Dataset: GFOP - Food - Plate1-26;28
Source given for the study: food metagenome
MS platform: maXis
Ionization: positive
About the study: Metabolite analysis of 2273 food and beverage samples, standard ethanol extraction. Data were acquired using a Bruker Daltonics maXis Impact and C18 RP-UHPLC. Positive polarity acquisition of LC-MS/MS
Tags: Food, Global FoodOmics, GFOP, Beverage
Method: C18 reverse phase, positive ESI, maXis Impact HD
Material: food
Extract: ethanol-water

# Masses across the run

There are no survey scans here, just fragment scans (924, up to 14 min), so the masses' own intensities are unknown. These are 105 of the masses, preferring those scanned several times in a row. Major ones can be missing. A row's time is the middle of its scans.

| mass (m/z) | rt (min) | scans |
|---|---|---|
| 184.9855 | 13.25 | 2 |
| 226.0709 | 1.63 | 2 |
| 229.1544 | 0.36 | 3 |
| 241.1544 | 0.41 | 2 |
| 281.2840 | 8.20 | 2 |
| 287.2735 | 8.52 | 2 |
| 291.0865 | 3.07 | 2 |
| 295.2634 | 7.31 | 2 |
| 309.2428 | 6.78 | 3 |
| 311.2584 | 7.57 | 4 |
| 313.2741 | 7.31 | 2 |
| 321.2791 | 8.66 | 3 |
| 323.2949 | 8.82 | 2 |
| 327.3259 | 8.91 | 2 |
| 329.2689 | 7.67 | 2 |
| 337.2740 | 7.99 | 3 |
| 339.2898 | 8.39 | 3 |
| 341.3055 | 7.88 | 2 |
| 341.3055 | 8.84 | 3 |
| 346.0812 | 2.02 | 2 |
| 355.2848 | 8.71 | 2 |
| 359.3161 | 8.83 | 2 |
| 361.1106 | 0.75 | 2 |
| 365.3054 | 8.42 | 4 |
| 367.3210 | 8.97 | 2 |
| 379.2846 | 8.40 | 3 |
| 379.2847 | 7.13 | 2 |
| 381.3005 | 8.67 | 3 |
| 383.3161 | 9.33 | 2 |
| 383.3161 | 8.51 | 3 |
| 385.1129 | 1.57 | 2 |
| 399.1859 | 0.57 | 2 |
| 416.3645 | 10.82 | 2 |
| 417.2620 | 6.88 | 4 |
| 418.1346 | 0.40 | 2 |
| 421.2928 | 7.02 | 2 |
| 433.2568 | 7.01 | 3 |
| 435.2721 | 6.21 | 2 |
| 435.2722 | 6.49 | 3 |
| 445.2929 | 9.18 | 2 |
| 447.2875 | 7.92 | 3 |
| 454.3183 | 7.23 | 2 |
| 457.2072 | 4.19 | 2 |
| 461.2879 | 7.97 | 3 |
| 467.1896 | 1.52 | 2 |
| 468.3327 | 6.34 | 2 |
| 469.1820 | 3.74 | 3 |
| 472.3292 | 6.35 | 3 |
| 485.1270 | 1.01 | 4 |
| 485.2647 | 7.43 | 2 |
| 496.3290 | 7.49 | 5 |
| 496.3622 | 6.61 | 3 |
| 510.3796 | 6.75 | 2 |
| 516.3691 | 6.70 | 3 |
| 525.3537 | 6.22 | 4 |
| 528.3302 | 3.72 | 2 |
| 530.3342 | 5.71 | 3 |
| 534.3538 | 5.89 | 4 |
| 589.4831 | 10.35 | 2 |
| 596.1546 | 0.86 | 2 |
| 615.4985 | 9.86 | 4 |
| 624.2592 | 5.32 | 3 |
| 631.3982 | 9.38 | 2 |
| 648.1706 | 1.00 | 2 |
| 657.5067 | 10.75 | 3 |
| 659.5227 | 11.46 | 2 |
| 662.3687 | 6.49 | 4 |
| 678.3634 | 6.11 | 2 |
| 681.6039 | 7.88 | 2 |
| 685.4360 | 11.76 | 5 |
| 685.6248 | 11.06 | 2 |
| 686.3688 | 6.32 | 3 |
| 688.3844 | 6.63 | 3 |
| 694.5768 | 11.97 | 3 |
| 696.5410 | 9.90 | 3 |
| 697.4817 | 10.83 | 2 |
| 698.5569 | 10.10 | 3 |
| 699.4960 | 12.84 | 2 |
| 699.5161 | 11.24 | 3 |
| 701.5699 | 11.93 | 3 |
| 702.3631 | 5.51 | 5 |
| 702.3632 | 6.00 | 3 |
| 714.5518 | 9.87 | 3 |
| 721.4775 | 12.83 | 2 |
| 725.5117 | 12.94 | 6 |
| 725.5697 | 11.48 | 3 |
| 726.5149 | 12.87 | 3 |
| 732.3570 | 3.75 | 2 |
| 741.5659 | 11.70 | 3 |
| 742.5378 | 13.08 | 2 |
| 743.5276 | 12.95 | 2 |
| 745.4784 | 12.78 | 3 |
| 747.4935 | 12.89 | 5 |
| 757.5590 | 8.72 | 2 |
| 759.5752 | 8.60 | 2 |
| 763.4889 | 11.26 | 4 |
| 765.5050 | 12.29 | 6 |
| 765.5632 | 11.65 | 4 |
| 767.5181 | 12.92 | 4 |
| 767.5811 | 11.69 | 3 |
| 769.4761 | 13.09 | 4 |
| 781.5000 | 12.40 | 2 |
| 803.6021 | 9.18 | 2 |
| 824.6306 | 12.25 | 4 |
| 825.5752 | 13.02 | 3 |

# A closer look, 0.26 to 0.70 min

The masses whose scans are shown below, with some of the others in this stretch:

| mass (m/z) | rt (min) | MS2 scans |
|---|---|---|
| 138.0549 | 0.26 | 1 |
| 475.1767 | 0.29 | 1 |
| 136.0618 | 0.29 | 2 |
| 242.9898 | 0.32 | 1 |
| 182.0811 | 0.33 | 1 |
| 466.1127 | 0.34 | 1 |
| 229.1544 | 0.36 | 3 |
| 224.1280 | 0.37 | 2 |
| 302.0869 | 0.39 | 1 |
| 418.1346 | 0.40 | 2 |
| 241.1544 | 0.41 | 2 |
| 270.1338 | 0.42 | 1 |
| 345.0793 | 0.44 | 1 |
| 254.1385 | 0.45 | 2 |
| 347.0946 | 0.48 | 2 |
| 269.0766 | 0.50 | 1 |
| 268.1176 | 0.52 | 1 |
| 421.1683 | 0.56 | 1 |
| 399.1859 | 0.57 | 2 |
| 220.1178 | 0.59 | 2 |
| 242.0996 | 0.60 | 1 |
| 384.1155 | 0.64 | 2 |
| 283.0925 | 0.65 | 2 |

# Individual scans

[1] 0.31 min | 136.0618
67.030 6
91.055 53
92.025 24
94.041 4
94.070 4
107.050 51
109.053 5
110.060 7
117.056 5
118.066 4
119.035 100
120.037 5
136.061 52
The ion is C5H6N5+. A better scan would help confirm this.
Assigned peaks: 67.030 = C3H3N2+ loss of C2H3N3; 92.025 = C4H2N3+ loss of CH4N2; 94.041 = C4H4N3+ loss of CH2N2; 119.035 = C5H3N4+ loss of NH3

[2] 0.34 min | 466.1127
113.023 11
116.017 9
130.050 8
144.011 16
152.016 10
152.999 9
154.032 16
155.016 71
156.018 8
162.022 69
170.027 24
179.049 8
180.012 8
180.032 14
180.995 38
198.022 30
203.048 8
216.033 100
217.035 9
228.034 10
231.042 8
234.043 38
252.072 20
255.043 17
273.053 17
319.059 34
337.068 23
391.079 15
Ion C16H24N3O11S+, likely [M+H]+ of C16H23N3O11S; structure open.
Assigned peaks: 113.023 = C5H5O3+; 116.017 = C4H6NOS+; 130.050 = C5H8NO3+; 144.011 = C5H6NO2S+; 154.032 = C7H8NOS+; 155.016 = C7H7O2S+; 162.022 = C5H8NO3S+; 170.027 = C7H8NO2S+; 180.012 = C8H6NO2S+; 180.995 = C8H5O3S+; 198.022 = C8H8NO3S+; 216.033 = C8H10NO4S+; 228.034 = C9H10NO4S+; 234.043 = C8H12NO5S+; 252.072 = C8H14NO8+; 273.053 = C10H13N2O5S+; 337.068 = C14H13N2O8+

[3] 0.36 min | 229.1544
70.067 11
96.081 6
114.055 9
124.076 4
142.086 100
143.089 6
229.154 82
Tentatively Tmap, CC(C(=O)N1CCCC1C(=O)[O-])[N+](C)(C)C (C11H21N2O3, [M]+).
Assigned peaks: 96.081 = C6H10N+; 114.055 = C5H8NO2+; 124.076 = C7H10NO+; 142.086 = C7H12NO2+ loss of C4H9NO; 229.154 = C11H21N2O3+ (precursor)
Candidates, with the chance of each: Tmap, CC(C(=O)N1CCCC1C(=O)[O-])[N+](C)(C)C as [M]+, p=0.69; C[N+](C)(C)CCC(=O)N1CCCC1C(=O)O as [M]+ (in silico), p=0.03; not listed, p=0.28

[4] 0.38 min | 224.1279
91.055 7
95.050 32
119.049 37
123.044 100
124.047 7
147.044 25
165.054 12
Likely tyrosine betaine, C[N+](C)(C)C(Cc1ccc(O)cc1)C(=O)O (C12H18NO3, [M]+).
Assigned peaks: 91.055 = C7H7+ benzyl/tropylium; 95.050 = C6H7O+ (*c1ccc(O)cc1); 119.049 = C8H7O+; 123.044 = C7H7O2+; 147.044 = C9H7O2+; 165.054 = C9H9O3+ (*C(Cc1ccc(O)cc1)C(=O)O)
Candidates for C12H18NO3 [M]+, with the chance of each: tyrosine betaine, C[N+](C)(C)C(Cc1ccc(O)cc1)C(=O)O, p=0.72; not listed, p=0.28

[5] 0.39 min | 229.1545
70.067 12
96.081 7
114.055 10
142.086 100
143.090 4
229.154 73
Tentatively Tmap, CC(C(=O)N1CCCC1C(=O)[O-])[N+](C)(C)C (C11H21N2O3, [M]+).
Assigned peaks: 96.081 = C6H10N+; 114.055 = C5H8NO2+; 142.086 = C7H12NO2+ loss of C4H9NO; 229.154 = C11H21N2O3+ (precursor)
Candidates, with the chance of each: Tmap, CC(C(=O)N1CCCC1C(=O)[O-])[N+](C)(C)C as [M]+, p=0.69; C[N+](C)(C)CCC(=O)N1CCCC1C(=O)O as [M]+ (in silico), p=0.03; not listed, p=0.28

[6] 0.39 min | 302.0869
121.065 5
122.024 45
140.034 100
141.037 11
The ion is C12H16NO8+.
Assigned peaks: 121.065 = C8H9O+; 122.024 = C6H4NO2+; 140.034 = C6H6NO3+

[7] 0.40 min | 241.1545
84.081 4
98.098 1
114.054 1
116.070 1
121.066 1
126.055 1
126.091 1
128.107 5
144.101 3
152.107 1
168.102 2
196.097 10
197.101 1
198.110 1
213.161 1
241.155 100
The ion is C12H21N2O3+.
Assigned peaks: 84.081 = C5H10N+; 114.054 = C5H8NO2+; 116.070 = C5H10NO2+; 121.066 = C8H9O+; 126.055 = C6H8NO2+; 126.091 = C7H12NO+; 128.107 = C7H14NO+; 152.107 = C9H14NO+ loss of C3H7NO2; 168.102 = C9H14NO2+ loss of C3H7NO; 196.097 = C10H14NO3+ loss of C2H7N; 213.161 = C11H21N2O2+ loss of CO; 241.155 = C12H21N2O3+ (precursor)

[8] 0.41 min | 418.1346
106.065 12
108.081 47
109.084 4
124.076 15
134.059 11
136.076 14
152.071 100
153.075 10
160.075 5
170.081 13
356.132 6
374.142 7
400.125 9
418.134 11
[M+H]+ of C17H23NO11; probably Cc1ncc(COC2OC(COC(=O)CC(=O)O)C(O)C(O)C2O)c(CO)c1O or a near isomer. Class: Pyridines and derivatives.
Assigned peaks: 106.065 = C7H8N+; 108.081 = C7H10N+; 124.076 = C7H10NO+; 134.059 = C8H8NO+; 136.076 = C8H10NO+; 152.071 = C8H10NO2+; 160.075 = C10H10NO+; 170.081 = C8H12NO3+; 400.125 = C17H22NO10+ loss of H2O; 418.134 = C17H24NO11+ (precursor)

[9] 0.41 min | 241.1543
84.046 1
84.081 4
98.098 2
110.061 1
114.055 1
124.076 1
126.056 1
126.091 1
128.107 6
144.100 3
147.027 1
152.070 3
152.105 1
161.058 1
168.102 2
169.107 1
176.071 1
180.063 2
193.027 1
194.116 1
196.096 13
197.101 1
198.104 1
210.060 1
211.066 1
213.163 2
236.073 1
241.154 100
The ion is C12H21N2O3+. A better scan would help confirm this.

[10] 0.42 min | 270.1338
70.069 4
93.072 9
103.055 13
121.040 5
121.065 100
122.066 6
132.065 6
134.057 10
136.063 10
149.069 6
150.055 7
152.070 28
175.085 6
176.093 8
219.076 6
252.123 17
The ion is C13H20NO5+.
Assigned peaks: 103.055 = C8H7+; 121.065 = C8H9O+; 150.055 = C8H8NO2+; 252.123 = C13H18NO4+ loss of H2O

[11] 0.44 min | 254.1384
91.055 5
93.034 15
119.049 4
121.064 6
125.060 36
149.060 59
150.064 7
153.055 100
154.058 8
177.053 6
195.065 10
The ion is C13H20NO4+.
Assigned peaks: 93.034 = C6H5O+; 119.049 = C8H7O+; 121.064 = C8H9O+; 125.060 = C7H9O2+; 149.060 = C9H9O2+; 153.055 = C8H9O3+

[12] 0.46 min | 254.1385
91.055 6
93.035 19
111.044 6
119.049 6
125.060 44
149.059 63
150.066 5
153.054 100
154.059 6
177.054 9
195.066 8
The ion is C13H20NO4+.
Assigned peaks: 91.055 = C7H7+; 93.035 = C6H5O+; 111.044 = C6H7O2+; 119.049 = C8H7O+; 125.060 = C7H9O2+; 149.059 = C9H9O2+; 153.054 = C8H9O3+; 195.066 = C10H11O4+ loss of C3H9N

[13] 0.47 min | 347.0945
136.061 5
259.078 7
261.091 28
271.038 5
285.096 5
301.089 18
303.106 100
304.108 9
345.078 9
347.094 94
Ion C12H20NaO10+, likely [M+Na]+ of C12H20O10; structure open.
Assigned peaks: 259.078 = C9H16NaO7+ loss of C3H4O3; 301.089 = C11H18NaO8+ loss of CH2O2; 303.106 = C11H20NaO8+ loss of CO2; 347.094 = C12H20NaO10+ (precursor)

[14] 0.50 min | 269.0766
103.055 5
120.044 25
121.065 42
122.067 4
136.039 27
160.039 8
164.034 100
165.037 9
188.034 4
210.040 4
Tentative composition C11H13N2O6+.
Assigned peaks: 103.055 = C8H7+; 120.044 = C7H6NO+; 121.065 = C8H9O+; 136.039 = C7H6NO2+; 160.039 = C9H6NO2+; 164.034 = C8H6NO3+; 188.034 = C10H6NO3+; 210.040 = C9H8NO5+ loss of C2H5NO

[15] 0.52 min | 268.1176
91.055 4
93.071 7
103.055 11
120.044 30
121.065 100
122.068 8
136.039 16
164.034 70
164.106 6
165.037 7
Ion C13H18NO5+, likely [M+H]+ of C13H17NO5; structure open.
Assigned peaks: 91.055 = C7H7+; 93.071 = C7H9+; 103.055 = C8H7+; 120.044 = C7H6NO+; 121.065 = C8H9O+; 136.039 = C7H6NO2+; 164.034 = C8H6NO3+; 164.106 = C10H14NO+

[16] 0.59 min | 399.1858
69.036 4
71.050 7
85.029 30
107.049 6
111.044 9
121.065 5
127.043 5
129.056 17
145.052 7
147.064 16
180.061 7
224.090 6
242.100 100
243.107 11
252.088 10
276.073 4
Tentative composition C16H31O11+. This ion alone may not settle the call.
Assigned peaks: 85.029 = C4H5O2+; 107.049 = C7H7O+; 111.044 = C6H7O2+; 121.065 = C8H9O+; 129.056 = C6H9O3+

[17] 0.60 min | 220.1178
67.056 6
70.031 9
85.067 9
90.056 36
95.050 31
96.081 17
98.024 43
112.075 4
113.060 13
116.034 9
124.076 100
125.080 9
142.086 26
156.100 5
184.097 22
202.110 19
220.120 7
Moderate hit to pantothenic acid, CC(C)(CO)C(O)C(=O)NCCC(=O)O; C9H17NO5 as [M+H]+. The formula is firmer than the structure.
Assigned peaks: 90.056 = C3H8NO2+; 95.050 = C6H7O+; 96.081 = C6H10N+; 98.024 = C4H4NO2+; 112.075 = C6H10NO+; 113.060 = C6H9O2+; 116.034 = C4H6NO3+; 124.076 = C7H10NO+; 142.086 = C7H12NO2+ loss of C2H6O3; 184.097 = C9H14NO3+ loss of 2 H2O; 220.120 = C9H18NO5+ (precursor)

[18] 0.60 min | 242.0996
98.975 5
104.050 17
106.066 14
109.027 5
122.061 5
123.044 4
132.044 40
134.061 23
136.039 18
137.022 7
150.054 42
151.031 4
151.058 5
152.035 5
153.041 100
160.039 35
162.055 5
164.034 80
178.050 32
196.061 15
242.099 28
Elutes with scan 17, and the two masses fit one molecule, C9H17NO5, as [M+H]+ there and [M+Na]+ here. The ion is then C9H17NNaO5+.

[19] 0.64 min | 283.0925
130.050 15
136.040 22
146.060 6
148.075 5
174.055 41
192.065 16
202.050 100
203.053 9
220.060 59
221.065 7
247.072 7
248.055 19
The ion is C12H15N2O6+. Class: Carboxylic acids and derivatives.
Assigned peaks: 130.050 = C5H8NO3+; 136.040 = C7H6NO2+; 146.060 = C9H8NO+; 174.055 = C10H8NO2+; 202.050 = C11H8NO3+; 220.060 = C11H10NO4+ loss of CH5NO2; 247.072 = C12H11N2O4+ loss of 2 H2O; 248.055 = C12H10NO5+ loss of H2O + NH3

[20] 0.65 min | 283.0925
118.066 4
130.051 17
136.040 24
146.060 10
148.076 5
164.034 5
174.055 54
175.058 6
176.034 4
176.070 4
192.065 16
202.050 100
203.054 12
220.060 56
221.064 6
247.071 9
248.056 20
Ion C12H15N2O6+, likely [M+H]+ of C12H14N2O6; structure open.
Assigned peaks: 118.066 = C8H8N+; 130.051 = C5H8NO3+; 136.040 = C7H6NO2+; 146.060 = C9H8NO+; 148.076 = C9H10NO+; 164.034 = C8H6NO3+; 174.055 = C10H8NO2+; 176.034 = C9H6NO3+; 176.070 = C10H10NO2+; 192.065 = C10H10NO3+ loss of C2H5NO3; 202.050 = C11H8NO3+; 220.060 = C11H10NO4+ loss of CH5NO2; 247.071 = C12H11N2O4+ loss of 2 H2O; 248.056 = C12H10NO5+ loss of H2O + NH3
Candidates for C12H14N2O6 [M+H]+, with the chance of each: NC(=O)CCC(Nc1c(O)cccc1C(=O)O)C(=O)O (in silico), p=0.20; Nc1ccc(O)c(C(=O)O)c1C(=O)CCC(N)C(=O)O, p=0.03; not listed, p=0.77

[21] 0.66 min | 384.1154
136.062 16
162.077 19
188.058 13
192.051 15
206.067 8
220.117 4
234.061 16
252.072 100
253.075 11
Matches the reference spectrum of S-N6-succinyladenosine. Formula C14H17N5O8, ion [M+H]+, structure O=C(O)CC(Nc1ncnc2c1ncn2C1OC(CO)C(O)C1O)C(=O)O.
Assigned peaks: 136.062 = C5H6N5+ protonated adenine; 188.058 = C8H6N5O+; 234.061 = C8H12NO7+; 252.072 = C8H14NO8+

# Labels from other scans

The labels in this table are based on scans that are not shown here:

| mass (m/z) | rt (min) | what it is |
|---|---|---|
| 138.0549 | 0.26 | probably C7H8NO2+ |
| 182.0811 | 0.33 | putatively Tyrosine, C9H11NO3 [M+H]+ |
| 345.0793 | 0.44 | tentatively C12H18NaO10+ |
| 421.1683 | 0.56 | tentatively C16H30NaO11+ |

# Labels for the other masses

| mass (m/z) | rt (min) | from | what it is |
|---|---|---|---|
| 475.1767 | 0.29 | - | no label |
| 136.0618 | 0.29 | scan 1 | probably C5H6N5+ |
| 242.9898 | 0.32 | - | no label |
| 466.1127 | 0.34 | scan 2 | probably C16H23N3O11S [M+H]+ |
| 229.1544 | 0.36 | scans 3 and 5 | tentatively Tmap, C11H21N2O3 [M]+ |
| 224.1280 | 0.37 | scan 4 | likely tyrosine betaine, C12H18NO3 [M]+ |
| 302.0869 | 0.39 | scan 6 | C12H16NO8+ |
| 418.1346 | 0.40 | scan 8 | likely Cc1ncc(COC2OC(COC(=O)CC(=O)O)C(O)C(O)C2O)c(CO)c1O or an isomer, C17H23NO11 [M+H]+ |
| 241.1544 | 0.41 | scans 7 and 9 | C12H21N2O3+ |
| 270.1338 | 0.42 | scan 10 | C13H20NO5+ |
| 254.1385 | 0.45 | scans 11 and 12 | C13H20NO4+ |
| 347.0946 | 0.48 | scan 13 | probably C12H20O10 [M+Na]+ |
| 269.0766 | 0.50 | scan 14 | tentatively C11H13N2O6+ |
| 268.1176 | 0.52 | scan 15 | probably C13H17NO5 [M+H]+ |
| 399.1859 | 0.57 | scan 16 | tentatively C16H31O11+ |
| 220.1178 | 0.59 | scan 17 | tentatively pantothenic acid or an isomer, C9H17NO5 [M+H]+ |
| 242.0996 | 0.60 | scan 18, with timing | probably [M+Na]+ of the molecule that gives 220.1178 (tentatively pantothenic acid or an isomer) |
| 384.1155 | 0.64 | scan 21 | putatively S-N6-succinyladenosine, C14H17N5O8 [M+H]+ |
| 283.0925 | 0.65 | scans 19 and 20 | probably C12H14N2O6 [M+H]+ |

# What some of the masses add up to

- At 0.59 min, 2 masses probably come from one molecule, tentatively pantothenic acid or an isomer (C9H17NO5): 220.1178 [M+H]+ and 242.0996 [M+Na]+.